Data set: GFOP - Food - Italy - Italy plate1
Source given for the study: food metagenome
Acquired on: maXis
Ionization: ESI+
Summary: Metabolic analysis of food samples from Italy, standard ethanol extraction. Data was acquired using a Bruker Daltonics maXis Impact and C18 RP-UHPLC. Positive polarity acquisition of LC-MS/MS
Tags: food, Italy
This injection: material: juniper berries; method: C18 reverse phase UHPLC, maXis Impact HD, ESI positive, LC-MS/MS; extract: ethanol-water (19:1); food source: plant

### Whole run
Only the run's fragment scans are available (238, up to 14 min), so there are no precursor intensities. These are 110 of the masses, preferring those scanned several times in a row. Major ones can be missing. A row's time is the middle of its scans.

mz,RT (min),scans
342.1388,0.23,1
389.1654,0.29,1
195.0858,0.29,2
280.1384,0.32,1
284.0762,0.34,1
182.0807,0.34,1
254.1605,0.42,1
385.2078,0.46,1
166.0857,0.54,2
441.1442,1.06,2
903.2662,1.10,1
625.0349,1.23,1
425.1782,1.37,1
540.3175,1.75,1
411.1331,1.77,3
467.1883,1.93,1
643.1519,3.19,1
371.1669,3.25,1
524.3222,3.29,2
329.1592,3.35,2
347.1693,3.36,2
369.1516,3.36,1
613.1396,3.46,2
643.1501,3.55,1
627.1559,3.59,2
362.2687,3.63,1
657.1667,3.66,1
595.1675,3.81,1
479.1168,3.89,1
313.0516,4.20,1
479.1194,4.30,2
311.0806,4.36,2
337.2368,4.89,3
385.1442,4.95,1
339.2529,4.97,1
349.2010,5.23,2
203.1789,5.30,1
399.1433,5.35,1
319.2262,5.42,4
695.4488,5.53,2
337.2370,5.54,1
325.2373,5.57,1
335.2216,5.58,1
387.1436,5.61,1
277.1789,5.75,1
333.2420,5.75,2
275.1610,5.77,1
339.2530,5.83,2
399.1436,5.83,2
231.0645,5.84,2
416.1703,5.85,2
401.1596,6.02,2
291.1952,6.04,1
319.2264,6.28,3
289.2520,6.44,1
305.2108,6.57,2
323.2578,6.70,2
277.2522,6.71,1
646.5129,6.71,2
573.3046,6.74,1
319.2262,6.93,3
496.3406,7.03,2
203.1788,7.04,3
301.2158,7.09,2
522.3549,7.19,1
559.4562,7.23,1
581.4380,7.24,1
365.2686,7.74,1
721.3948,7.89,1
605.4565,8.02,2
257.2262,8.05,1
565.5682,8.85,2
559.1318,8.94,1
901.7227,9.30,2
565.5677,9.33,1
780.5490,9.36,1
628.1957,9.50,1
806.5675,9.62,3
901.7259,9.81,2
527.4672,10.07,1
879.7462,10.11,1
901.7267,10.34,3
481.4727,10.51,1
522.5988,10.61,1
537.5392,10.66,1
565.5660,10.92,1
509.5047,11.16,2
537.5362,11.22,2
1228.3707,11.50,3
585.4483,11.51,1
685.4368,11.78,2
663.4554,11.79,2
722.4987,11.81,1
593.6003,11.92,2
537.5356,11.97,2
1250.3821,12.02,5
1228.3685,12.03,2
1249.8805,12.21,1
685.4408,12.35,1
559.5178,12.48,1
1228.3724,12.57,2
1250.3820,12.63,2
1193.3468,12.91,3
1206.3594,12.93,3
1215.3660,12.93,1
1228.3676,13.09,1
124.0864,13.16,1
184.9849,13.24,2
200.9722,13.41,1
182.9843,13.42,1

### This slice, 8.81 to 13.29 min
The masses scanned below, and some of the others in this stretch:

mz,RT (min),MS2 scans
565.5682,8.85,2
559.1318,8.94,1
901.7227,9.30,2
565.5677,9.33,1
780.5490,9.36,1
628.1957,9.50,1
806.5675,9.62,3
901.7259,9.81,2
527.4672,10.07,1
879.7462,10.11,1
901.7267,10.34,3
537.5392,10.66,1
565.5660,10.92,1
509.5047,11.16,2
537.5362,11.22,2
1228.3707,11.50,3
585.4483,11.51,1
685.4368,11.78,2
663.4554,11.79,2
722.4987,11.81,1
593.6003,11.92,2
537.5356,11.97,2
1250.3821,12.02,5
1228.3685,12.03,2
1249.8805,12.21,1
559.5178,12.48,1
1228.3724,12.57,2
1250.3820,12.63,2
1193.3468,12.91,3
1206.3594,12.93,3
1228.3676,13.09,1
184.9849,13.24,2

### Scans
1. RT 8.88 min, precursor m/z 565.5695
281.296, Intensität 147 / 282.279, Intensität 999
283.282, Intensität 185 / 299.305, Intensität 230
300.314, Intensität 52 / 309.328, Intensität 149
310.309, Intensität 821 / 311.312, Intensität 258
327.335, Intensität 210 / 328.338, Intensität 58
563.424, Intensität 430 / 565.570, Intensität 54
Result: Likely formula C36H72N2O2 ([M+H]+, ion C36H73N2O2+). Confidence 0.98. Likely class: Fatty Acyls.
Fragment ions:
- 565.570: C36H73N2O2+ (precursor)
- 327.335: C20H43N2O+
- 310.309: C20H40NO+
- 299.305: C18H39N2O+
- 282.279: C18H36NO+
- 281.296: C18H37N2+
Chance of each structure for C36H72N2O2 [M+H]+:
- N-[2-(hexadecanoylamino)ethyl]octadecanamide, CCCCCCCCCCCCCCCCCC(=O)NCCNC(=O)CCCCCCCCCCCCCCC 0.58
- not listed 0.42

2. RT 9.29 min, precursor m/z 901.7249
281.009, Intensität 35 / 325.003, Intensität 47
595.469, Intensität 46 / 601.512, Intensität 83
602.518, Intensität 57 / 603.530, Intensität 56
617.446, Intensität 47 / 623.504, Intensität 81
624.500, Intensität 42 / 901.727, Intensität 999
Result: Ion formula probably C57H98NaO6+.
Fragment ions:
- 901.727: C57H98NaO6+ (precursor)
- 623.504: C41H67O4+
- 601.512: C37H70NaO4+

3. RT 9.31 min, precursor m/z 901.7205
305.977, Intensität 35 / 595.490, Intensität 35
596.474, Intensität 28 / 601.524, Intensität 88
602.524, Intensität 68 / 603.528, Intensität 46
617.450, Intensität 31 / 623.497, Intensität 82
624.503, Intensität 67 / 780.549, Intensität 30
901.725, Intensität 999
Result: Ion formula probably C57H98NaO6+. Confidence 0.60.
Fragment ions:
- 901.725: C57H98NaO6+ (precursor)
- 623.497: C39H68NaO4+
- 617.450: C39H62NaO4+
- 603.528: C37H72NaO4+

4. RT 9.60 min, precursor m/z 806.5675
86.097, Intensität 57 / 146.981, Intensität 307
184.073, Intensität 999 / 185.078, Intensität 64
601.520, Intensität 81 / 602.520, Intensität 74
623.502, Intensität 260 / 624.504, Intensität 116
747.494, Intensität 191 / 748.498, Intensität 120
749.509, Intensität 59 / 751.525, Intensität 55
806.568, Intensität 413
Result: Likely formula C46H80NO8P ([M+H]+, ion C46H81NO8P+). Confidence 0.94. Likely class: Glycerophospholipids.
Fragment ions:
- 806.568: C46H81NO8P+ (precursor)
- 751.525: C43H76O8P+ (loss of C3H5N)
- 749.509: C43H74O8P+ (loss of C3H7N)
- 748.498: C43H73O8P+•
- 747.494: C43H72O8P+ (loss of C3H9N)
- 184.073: C5H15NO4P+
- 86.097: C5H12N+

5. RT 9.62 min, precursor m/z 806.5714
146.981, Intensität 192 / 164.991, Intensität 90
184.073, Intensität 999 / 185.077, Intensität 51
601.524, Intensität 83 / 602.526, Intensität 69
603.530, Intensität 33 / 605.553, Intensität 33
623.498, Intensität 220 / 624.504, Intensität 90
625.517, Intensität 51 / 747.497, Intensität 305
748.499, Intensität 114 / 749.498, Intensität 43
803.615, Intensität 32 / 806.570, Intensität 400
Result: Likely formula C46H80NO8P ([M+H]+, ion C46H81NO8P+). Confidence 0.94. Likely class: Glycerophospholipids.
Fragment ions:
- 806.570: C46H81NO8P+ (precursor)
- 747.497: C43H72O8P+ (loss of C3H9N)
- 184.073: C5H15NO4P+

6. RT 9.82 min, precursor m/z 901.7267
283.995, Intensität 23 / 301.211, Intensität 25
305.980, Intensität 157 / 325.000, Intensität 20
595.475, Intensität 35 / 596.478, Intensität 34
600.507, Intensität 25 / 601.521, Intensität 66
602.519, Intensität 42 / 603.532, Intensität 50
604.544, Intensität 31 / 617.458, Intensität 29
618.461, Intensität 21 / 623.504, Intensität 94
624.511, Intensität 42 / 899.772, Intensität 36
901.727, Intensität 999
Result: Ion formula probably C57H98NaO6+.

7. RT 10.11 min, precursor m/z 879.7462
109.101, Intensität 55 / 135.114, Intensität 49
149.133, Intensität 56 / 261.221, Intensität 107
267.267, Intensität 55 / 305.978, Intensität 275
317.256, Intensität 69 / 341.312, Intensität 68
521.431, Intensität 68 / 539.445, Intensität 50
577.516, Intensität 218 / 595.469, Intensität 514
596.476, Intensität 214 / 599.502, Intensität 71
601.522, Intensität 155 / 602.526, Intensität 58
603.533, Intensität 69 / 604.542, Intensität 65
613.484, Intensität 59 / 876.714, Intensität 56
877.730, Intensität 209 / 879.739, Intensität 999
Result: Ion formula probably C57H99O6+. Confidence 0.55.
Fragment ions:
- 879.739: C57H99O6+ (precursor)
- 613.484: C39H65O5+
- 604.542: C39H72O4+•
- 603.533: C39H71O4+
- 599.502: C39H67O4+
- 596.476: C39H64O4+•
- 595.469: C39H63O4+
- 577.516: C37H69O4+
- 539.445: C36H59O3+
- 521.431: C36H57O2+
- 267.267: C18H35O+
- 261.221: C18H29O+
- 149.133: C11H17+
- 109.101: C8H13+

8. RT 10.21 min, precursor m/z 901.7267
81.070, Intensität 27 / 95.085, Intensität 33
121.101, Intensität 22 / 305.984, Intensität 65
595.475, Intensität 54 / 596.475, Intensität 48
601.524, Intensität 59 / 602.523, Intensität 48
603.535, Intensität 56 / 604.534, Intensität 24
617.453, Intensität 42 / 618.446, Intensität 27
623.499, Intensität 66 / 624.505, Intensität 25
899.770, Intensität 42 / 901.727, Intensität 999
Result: Ion formula probably C57H98NaO6+. Confidence 0.60. Likely class: Glycerolipids.
Fragment ions:
- 901.727: C57H98NaO6+ (precursor)
- 617.453: C39H62NaO4+
- 603.535: C39H71O4+
- 121.101: C9H13+
- 95.085: C7H11+
- 81.070: C6H9+

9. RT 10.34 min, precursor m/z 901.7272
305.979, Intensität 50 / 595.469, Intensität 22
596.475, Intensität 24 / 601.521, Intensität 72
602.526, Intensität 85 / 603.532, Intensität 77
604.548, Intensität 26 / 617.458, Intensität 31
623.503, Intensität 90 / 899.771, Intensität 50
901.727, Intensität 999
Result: Ion formula probably C57H98NaO6+. Confidence 0.60. Likely class: Glycerolipids.
Fragment ions:
- 901.727: C57H98NaO6+ (precursor)
- 623.503: C41H67O4+

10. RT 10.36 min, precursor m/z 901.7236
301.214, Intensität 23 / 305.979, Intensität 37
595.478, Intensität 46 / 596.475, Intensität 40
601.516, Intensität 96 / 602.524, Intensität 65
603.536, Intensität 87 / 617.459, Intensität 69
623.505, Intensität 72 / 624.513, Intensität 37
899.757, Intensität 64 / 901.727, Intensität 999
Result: Ion formula probably C57H98NaO6+.

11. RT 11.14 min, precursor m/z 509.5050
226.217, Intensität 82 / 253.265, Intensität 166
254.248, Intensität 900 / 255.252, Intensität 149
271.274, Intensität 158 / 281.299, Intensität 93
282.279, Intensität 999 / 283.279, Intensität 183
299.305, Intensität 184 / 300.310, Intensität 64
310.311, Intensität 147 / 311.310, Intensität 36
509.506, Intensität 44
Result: [M+H]+ of C32H64N2O2; a weak lead is N-[2-(tetradecanoylamino)ethyl]hexadecanamide, CCCCCCCCCCCCCCCC(=O)NCCNC(=O)CCCCCCCCCCCCC or something close to it. Confidence 0.50. Likely class: Fatty Acyls.
Fragment ions:
- 509.506: C32H65N2O2+ (precursor)
- 310.311: C20H40NO+ (loss of C12H25NO)
- 299.305: C18H39N2O+
- 282.279: C18H36NO+
- 271.274: C16H35N2O+
- 254.248: C16H32NO+
- 226.217: C14H28NO+

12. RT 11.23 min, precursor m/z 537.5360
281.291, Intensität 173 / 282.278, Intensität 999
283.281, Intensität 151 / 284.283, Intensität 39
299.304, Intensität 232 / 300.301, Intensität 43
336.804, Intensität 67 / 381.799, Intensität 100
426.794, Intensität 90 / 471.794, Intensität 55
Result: Ion formula probably C34H69N2O2+. This ion alone may not settle the call. Confidence 0.57.
Fragment ions:
- 299.304: C18H39N2O+
- 282.278: C18H36NO+

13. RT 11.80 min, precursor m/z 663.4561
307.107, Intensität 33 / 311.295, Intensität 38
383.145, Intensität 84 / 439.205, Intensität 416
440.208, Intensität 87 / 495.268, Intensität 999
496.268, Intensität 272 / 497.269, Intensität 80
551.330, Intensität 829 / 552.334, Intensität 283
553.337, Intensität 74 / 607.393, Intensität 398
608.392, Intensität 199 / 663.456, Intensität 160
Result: Ion formula probably C42H64O4P+. This ion alone may not settle the call.

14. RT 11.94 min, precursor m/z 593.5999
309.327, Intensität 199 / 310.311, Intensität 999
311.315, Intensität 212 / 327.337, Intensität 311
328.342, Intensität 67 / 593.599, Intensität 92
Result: Likely CCCCCCCCCCCCCCCCCC(=O)NCCNC(=O)CCCCCCCCCCCCCCCCC or a close isomer (C38H76N2O2, [M+H]+). Confidence 0.75. Likely class: Fatty Acyls.
Fragment ions:
- 593.599: C38H77N2O2+ (precursor)
- 327.337: C20H43N2O+
- 310.311: C20H40NO+

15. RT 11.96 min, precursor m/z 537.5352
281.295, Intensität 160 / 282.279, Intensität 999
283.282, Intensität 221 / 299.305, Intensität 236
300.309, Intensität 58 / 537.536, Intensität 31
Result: [M+H]+ of C34H68N2O2; a weak lead is N-[2-(hexadecanoylamino)ethyl]hexadecanamide, CCCCCCCCCCCCCCCC(=O)NCCNC(=O)CCCCCCCCCCCCCCC or something close to it. Confidence 0.68.
Fragment ions:
- 537.536: C34H69N2O2+ (precursor)
- 299.305: C18H39N2O+
- 282.279: C18H36NO+
- 281.295: C18H37N2+

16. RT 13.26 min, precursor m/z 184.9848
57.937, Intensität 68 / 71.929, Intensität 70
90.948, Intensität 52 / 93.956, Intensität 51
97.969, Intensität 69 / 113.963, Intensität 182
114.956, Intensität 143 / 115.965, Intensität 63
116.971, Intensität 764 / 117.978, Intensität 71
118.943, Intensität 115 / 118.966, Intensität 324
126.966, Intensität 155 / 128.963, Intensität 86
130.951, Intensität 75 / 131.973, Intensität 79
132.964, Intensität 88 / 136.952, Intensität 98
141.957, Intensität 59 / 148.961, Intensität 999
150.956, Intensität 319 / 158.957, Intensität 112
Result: Reads as inorganic or metal-containing ion. Confidence 0.80.

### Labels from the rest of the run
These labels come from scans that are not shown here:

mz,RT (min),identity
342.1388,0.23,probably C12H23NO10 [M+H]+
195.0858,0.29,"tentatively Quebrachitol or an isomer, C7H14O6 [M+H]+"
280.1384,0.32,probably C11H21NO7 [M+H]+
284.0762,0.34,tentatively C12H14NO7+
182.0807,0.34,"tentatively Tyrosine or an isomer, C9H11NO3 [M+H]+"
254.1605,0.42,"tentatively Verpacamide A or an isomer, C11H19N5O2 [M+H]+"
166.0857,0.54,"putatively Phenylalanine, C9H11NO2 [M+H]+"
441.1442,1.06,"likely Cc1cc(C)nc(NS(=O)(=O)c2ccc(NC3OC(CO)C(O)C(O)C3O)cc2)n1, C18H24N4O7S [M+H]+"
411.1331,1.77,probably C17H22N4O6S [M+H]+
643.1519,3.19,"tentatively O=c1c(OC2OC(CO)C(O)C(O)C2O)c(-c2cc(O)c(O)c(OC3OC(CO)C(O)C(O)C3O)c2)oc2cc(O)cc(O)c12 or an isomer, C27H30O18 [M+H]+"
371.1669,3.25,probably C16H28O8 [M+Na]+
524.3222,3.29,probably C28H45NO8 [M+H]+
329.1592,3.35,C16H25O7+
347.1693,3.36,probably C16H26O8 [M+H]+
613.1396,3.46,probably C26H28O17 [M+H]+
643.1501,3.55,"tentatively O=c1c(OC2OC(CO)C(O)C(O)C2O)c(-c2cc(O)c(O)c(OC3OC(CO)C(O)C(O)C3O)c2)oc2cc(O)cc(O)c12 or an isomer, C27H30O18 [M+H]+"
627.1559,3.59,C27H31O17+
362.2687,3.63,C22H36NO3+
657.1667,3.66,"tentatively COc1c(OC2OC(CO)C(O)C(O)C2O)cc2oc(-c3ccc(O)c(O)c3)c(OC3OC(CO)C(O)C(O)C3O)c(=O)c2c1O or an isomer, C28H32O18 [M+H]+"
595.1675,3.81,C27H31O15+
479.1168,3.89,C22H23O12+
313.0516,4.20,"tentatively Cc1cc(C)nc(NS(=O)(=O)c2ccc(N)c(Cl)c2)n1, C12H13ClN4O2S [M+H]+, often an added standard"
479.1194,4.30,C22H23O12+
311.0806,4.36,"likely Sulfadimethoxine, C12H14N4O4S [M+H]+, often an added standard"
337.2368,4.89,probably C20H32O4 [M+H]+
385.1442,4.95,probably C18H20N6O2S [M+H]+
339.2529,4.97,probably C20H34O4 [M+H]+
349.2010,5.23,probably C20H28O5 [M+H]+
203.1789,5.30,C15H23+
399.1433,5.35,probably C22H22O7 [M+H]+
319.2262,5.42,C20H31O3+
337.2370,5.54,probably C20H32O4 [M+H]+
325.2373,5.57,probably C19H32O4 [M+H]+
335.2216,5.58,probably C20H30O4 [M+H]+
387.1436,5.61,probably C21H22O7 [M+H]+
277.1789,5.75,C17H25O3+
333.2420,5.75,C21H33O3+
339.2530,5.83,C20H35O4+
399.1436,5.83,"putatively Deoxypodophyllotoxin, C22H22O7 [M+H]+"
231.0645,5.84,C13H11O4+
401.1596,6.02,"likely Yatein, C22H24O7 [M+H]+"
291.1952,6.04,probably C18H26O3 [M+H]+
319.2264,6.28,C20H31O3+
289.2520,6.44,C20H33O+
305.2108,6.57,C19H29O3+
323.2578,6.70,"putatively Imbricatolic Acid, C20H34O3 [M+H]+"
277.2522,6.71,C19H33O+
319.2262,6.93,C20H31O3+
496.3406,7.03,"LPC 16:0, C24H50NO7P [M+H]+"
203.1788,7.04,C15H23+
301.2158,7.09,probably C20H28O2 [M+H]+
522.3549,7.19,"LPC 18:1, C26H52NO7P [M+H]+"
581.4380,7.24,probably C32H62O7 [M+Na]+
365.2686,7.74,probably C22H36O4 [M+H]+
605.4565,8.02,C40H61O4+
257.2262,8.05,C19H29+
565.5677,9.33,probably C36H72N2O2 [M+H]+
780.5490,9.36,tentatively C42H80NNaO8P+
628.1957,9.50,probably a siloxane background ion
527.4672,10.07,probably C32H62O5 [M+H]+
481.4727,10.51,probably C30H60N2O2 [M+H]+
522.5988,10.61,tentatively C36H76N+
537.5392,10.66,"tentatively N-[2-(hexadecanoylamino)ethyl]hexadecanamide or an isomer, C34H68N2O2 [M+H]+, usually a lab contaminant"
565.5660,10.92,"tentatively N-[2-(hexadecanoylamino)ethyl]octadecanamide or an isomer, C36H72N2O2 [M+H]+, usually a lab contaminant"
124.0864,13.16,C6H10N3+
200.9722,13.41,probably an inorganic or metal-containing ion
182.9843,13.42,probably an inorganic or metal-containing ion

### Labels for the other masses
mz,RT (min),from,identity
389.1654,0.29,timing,probably [2M+H]+ of the molecule that gives 195.0858 (tentatively Quebrachitol or an isomer)
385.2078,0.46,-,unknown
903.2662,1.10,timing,probably [2M+Na]+ of the molecule that gives 441.1442 (C18H24N4O7S)
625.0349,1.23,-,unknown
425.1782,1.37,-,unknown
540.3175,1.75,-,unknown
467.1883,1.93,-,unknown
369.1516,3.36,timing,probably [M+Na]+ of the molecule that gives 347.1693 (C16H26O8)
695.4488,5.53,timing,probably [2M+Na]+ of the molecule that gives 337.2370 (C20H32O4)
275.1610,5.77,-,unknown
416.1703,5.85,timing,probably [M+NH4]+ of the molecule that gives 399.1436 (putatively Deoxypodophyllotoxin)
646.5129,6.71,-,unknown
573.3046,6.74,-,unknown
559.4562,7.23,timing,probably [M+H]+ of the molecule that gives 581.4380 (C32H62O7)
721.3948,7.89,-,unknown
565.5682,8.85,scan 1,probably C36H72N2O2 [M+H]+
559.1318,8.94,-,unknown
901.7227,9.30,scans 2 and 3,tentatively C57H98NaO6+
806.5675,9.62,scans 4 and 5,probably C46H80NO8P [M+H]+
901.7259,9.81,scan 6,tentatively C57H98NaO6+
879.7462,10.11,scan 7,tentatively C57H99O6+
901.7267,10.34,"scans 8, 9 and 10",tentatively C57H98NaO6+
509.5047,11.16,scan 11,"tentatively N-[2-(tetradecanoylamino)ethyl]hexadecanamide or an isomer, C32H64N2O2 [M+H]+, usually a lab contaminant"
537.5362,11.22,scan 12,tentatively C34H69N2O2+
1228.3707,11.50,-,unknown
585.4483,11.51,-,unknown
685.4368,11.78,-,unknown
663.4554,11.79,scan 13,tentatively C42H64O4P+
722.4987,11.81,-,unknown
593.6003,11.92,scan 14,"likely CCCCCCCCCCCCCCCCCC(=O)NCCNC(=O)CCCCCCCCCCCCCCCCC or an isomer, C38H76N2O2 [M+H]+, usually a lab contaminant"
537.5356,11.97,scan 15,"tentatively N-[2-(hexadecanoylamino)ethyl]hexadecanamide or an isomer, C34H68N2O2 [M+H]+, usually a lab contaminant"
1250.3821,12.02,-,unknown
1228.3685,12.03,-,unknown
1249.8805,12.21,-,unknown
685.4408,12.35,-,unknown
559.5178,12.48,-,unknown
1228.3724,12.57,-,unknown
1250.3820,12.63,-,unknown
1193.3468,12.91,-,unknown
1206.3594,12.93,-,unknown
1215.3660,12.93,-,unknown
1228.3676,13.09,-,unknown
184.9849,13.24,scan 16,probably an inorganic or metal-containing ion

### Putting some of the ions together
- At 0.29 min, 2 masses probably come from one molecule, tentatively Quebrachitol or an isomer (C7H14O6): 195.0858 [M+H]+ and 389.1654 [2M+H]+.
- At 1.06 min, 2 masses probably come from one molecule, likely Cc1cc(C)nc(NS(=O)(=O)c2ccc(NC3OC(CO)C(O)C(O)C3O)cc2)n1 (C18H24N4O7S): 441.1442 [M+H]+ and 903.2662 [2M+Na]+.
- At 3.36 min, 2 masses probably come from one molecule, C16H26O8: 347.1693 [M+H]+ and 369.1516 [M+Na]+.
- At 5.54 min, 2 masses probably come from one molecule, C20H32O4: 337.2370 [M+H]+ and 695.4488 [2M+Na]+.
- At 5.83 min, 2 masses probably come from one molecule, putatively Deoxypodophyllotoxin (C22H22O7): 399.1436 [M+H]+ and 416.1703 [M+NH4]+.
- At 7.24 min, 2 masses probably come from one molecule, C32H62O7: 581.4380 [M+Na]+ and 559.4562 [M+H]+.